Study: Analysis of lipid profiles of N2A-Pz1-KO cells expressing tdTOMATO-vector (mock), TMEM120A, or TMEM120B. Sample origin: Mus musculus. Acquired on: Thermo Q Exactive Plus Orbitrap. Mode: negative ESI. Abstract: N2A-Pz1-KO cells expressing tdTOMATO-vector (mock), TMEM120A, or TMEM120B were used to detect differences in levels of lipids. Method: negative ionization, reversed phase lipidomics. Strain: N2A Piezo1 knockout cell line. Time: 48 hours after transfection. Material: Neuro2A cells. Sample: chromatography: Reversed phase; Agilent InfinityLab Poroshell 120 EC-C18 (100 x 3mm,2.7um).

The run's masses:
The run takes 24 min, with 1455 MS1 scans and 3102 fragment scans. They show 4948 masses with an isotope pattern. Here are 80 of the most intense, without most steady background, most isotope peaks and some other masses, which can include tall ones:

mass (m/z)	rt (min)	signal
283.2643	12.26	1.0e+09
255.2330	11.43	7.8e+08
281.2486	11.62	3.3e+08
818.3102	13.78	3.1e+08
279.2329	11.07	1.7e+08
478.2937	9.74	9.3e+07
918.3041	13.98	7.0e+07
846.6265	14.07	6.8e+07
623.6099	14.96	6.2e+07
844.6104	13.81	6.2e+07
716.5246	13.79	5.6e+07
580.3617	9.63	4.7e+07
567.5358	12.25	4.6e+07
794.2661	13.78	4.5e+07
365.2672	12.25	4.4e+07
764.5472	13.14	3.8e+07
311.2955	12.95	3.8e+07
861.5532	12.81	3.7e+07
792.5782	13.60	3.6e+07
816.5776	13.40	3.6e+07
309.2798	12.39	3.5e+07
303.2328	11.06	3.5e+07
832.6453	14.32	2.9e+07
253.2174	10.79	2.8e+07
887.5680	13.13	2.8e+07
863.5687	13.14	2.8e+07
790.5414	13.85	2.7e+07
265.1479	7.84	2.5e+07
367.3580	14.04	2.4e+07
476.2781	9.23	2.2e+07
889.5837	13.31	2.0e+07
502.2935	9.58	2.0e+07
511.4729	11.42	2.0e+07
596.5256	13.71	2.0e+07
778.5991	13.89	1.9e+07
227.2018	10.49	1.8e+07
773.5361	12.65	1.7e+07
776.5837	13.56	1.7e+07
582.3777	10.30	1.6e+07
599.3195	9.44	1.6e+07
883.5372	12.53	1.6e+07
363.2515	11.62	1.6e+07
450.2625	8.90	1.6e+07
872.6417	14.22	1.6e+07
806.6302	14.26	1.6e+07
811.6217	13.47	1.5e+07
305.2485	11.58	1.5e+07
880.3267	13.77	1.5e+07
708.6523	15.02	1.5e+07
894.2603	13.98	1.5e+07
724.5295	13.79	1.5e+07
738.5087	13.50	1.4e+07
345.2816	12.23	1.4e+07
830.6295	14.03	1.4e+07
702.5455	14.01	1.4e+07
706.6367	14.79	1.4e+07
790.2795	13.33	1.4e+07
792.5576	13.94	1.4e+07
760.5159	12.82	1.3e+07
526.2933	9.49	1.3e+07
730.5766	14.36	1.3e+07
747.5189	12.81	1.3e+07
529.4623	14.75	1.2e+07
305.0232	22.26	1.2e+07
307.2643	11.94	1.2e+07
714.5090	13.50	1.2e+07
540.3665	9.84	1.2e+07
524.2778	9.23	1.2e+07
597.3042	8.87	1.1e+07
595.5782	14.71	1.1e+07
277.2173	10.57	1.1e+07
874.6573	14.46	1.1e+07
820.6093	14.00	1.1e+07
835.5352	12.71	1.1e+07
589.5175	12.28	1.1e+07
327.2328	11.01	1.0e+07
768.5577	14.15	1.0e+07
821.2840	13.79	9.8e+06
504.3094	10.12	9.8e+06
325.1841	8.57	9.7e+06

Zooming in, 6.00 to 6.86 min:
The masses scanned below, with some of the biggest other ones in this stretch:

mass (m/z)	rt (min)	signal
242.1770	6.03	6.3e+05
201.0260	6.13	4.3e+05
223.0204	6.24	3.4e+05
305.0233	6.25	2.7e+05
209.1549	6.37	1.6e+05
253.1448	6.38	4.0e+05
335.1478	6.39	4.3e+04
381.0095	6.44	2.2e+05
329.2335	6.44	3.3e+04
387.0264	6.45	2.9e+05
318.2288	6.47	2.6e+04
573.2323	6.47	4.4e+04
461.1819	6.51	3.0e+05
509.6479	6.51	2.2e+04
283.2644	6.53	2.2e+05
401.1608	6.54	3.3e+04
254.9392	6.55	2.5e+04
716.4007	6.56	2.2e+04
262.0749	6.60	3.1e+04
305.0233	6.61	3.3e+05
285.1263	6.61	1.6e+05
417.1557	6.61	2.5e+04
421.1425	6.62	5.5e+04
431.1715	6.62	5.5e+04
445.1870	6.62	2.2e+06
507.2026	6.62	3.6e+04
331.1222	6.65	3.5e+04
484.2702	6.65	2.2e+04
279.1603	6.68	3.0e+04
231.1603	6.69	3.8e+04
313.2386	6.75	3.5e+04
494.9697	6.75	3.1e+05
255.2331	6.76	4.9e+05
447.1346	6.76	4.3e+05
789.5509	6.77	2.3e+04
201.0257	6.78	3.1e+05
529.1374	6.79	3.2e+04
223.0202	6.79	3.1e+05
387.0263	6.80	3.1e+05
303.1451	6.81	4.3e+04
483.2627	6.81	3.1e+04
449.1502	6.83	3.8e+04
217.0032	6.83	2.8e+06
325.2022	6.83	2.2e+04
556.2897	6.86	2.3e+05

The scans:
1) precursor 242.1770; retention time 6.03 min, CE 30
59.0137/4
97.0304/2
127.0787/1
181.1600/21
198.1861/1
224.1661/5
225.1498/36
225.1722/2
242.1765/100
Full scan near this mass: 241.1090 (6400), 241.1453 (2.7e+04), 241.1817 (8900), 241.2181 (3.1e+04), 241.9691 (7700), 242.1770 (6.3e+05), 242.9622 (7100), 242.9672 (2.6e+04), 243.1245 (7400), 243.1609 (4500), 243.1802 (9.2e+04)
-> Likely formula C13H25NO3 ([M-H]-, ion C13H24NO3-). Estimated probability 1.00.
Assigned peaks:
- 242.1765 precursor
- 225.1498 C13H21O3- loss of NH3
- 224.1661 C13H22NO2- loss of H2O
- 181.1600 C12H21O- loss of CH3NO2
- 97.0304 C5H5O2- loss of C8H19NO
- 59.0137 C2H3O2- loss of C11H21NO
Possible structures for C13H25NO3 [M-H]- (probability):
- 13-amino-13-oxotridecanoic acid, NC(=O)CCCCCCCCCCCC(=O)O (in silico): 0.17
- none of these: 0.83

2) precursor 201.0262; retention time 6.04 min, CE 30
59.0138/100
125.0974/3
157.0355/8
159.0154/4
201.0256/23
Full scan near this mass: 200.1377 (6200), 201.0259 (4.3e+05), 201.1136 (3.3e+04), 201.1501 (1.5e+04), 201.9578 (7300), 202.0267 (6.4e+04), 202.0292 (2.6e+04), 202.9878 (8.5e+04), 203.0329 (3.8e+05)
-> By mass alone: 59.0138 C2H3O2-. Candidate ion formulas, none certain: C5H5N4O5- 0.27.

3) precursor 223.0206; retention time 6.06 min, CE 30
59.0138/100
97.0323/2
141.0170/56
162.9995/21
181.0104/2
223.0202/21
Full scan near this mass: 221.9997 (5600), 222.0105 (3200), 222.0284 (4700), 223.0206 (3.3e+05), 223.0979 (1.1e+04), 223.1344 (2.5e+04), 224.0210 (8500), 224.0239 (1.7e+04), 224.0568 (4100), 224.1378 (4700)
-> Reads as salt cluster ion (C6H9O6Na2-). Estimated probability 0.97.

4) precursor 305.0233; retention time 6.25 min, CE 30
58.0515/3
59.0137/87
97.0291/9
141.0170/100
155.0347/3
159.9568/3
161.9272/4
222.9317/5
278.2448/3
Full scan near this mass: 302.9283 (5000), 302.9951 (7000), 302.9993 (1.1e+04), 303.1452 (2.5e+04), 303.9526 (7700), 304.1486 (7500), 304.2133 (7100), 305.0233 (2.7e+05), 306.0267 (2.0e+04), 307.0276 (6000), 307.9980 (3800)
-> Reads as salt cluster ion (C8H12O8Na3-). Estimated probability 0.96.

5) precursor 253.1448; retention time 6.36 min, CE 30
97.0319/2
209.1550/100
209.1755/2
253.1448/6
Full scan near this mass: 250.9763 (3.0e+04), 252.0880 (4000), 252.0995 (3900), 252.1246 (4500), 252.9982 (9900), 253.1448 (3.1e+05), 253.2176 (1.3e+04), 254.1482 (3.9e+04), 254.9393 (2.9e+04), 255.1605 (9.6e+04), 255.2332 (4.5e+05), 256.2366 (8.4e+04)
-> [M-H]- of C14H22O4, probably C=C1C(=O)OC(CCCCCCCC)C1C(=O)O. Estimated probability 0.81.
Assigned peaks:
- 253.1448 precursor
- 209.1550 C13H21O2- loss of CO2
Possible structures for C14H22O4 [M-H]- (probability):
- C=C1C(=O)OC(CCCCCCCC)C1C(=O)O: 0.81
- none of these: 0.19

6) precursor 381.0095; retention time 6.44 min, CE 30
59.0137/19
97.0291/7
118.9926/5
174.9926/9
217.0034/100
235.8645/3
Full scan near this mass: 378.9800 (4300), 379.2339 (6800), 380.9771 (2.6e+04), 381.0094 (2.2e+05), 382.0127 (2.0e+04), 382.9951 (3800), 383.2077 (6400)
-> Candidate ion formulas, none certain: C9H10N4O11P- 0.63. The first would be C9H11N4O11P as [M-H]-. If C9H10N4O11P-: peaks explained: 217.0034 C6H6N2O5P-, 174.9926 C4H4N2O4P-, 97.0291 C5H5O2-, 59.0137 C2H3O2-.

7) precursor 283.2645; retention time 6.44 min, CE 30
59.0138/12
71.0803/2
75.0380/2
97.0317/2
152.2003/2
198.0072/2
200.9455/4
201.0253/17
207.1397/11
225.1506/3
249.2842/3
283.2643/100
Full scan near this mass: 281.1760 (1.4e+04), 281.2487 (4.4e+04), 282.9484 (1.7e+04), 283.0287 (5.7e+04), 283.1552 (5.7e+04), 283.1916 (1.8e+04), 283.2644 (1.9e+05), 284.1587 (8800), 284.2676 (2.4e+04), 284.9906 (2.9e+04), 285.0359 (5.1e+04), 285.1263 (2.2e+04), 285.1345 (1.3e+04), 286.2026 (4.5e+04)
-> Ion formula probably C18H35O2-.

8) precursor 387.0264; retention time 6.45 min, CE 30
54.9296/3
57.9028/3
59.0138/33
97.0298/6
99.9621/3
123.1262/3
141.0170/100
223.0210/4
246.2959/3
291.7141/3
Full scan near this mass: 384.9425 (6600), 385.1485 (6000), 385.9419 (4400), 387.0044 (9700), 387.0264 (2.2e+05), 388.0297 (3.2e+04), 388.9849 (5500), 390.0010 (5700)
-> Reads as salt cluster ion (C10H15O10Na4-). Estimated probability 0.86.

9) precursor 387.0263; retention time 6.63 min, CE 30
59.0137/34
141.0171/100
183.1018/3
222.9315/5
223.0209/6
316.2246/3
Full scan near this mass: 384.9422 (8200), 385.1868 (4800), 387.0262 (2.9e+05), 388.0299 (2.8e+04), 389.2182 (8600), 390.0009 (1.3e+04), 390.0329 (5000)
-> Reads as salt cluster ion (C10H15O10Na4-). Estimated probability 0.86.

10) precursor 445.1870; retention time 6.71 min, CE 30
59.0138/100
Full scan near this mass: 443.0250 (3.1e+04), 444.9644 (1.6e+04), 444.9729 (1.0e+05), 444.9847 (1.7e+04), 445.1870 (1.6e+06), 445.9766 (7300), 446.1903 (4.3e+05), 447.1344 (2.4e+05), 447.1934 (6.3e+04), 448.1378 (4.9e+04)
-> Ion formula probably C24H29O8-. This scan alone may not settle the call. Estimated probability 0.86.
Assigned peaks:
- 59.0138 C2H3O2-

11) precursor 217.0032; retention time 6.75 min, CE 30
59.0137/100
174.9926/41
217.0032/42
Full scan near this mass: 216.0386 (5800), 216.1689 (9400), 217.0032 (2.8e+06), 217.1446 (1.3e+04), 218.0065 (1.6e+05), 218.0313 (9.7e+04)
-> Precursor loses C2H2O to 174.9926. By mass alone: 59.0137 C2H3O2-. Candidate ion formulas, none certain: C6H6N2O5P- 0.10.

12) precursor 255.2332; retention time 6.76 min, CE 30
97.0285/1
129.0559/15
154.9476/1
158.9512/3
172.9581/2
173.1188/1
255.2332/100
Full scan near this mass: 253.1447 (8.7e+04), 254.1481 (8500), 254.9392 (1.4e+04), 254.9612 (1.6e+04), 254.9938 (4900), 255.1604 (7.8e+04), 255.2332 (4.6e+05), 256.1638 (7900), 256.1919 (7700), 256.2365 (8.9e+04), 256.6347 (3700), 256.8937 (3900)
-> Ion formula probably C16H31O2-. This spectrum alone may not be enough to confirm it.

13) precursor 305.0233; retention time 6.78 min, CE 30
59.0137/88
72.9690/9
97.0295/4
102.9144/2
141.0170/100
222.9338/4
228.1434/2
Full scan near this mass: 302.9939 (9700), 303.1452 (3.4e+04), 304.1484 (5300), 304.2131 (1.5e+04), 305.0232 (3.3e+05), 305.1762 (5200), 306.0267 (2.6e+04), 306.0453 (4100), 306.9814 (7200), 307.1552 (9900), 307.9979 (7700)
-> Reads as salt cluster ion (C8H12O8Na3-). Estimated probability 0.96.

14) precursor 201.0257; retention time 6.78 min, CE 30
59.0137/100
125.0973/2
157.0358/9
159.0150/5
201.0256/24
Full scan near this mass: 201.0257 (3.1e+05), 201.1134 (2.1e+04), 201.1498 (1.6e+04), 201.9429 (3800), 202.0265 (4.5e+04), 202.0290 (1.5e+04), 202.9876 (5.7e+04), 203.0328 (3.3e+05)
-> Candidate ion formulas, none certain: C5H5N4O5- 0.28.

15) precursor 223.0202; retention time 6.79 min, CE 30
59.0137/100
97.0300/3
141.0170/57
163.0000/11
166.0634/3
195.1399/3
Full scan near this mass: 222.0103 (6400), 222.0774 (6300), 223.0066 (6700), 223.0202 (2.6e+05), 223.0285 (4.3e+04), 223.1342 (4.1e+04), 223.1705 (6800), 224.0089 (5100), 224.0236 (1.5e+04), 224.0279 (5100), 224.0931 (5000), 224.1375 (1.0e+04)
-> Reads as salt cluster ion (C6H9O6Na2-). Estimated probability 0.97.

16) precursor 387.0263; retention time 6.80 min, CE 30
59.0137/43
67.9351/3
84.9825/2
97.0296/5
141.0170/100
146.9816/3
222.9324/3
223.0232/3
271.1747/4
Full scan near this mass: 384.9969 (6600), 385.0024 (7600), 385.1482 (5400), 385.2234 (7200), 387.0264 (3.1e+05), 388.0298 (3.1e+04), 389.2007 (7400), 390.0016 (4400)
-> Reads as salt cluster ion (C10H15O10Na4-). Estimated probability 0.86.

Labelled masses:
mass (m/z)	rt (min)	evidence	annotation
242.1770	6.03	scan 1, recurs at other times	probably C13H25NO3 [M-H]- (perhaps background, or a peak's tail)
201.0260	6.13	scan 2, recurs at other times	unlabelled (perhaps background, or a peak's tail)
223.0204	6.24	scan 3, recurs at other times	probably a salt cluster ion (perhaps background, or a peak's tail)
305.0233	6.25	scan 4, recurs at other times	probably a salt cluster ion (perhaps background, or a peak's tail)
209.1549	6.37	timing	probably an in-source fragment of the molecule that gives 253.1448 (likely C=C1C(=O)OC(CCCCCCCC)C1C(=O)O)
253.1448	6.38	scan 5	likely C=C1C(=O)OC(CCCCCCCC)C1C(=O)O, C14H22O4 [M-H]-
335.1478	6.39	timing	probably [M-H+CH3COONa]- of the molecule that gives 253.1448 (likely C=C1C(=O)OC(CCCCCCCC)C1C(=O)O)
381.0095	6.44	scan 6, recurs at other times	unlabelled (perhaps background, or a peak's tail)
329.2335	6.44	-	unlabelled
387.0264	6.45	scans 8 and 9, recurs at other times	probably a salt cluster ion (perhaps background, or a peak's tail)
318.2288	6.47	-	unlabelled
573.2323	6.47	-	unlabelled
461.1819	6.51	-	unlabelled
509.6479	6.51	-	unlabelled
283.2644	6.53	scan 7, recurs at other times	tentatively C18H35O2- (perhaps background, or a peak's tail)
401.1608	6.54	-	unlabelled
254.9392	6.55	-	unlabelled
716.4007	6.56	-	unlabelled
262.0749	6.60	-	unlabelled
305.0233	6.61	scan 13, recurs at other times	probably a salt cluster ion (perhaps background, or a peak's tail)
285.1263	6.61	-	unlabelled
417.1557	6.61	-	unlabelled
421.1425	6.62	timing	probably [M+Cl]- of the molecule that gives 445.1870 (tentatively C22H26O6)
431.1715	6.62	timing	probably [M+HCOO]- of the molecule that gives 445.1870 (tentatively C22H26O6)
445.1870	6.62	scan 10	tentatively C24H29O8-, which with 431.1715 and 421.1425 fits [M+CH3COO]- of C22H26O6
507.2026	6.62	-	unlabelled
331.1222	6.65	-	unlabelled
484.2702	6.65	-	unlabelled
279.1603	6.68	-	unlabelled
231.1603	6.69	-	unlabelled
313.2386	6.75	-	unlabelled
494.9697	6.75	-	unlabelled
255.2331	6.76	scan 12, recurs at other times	tentatively C16H31O2- (perhaps background, or a peak's tail)
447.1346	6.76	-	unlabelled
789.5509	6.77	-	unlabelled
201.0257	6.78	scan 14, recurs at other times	unlabelled (perhaps background, or a peak's tail)
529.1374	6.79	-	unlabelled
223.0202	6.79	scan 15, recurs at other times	probably a salt cluster ion (perhaps background, or a peak's tail)
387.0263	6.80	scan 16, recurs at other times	probably a salt cluster ion (perhaps background, or a peak's tail)
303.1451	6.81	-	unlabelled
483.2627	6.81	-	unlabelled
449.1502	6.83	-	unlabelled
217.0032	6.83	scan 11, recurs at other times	unlabelled (perhaps background, or a peak's tail)
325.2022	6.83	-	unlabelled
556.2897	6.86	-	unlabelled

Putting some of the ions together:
- At 6.38 min, 3 masses probably come from one molecule, likely C=C1C(=O)OC(CCCCCCCC)C1C(=O)O (C14H22O4): 253.1448 [M-H]-, 335.1478 [M-H+CH3COONa]- and 209.1549 fragment.
- At 6.62 min, 3 masses probably come from one molecule, C22H26O6: 445.1870 [M+CH3COO]-, 431.1715 [M+HCOO]- and 421.1425 [M+Cl]-.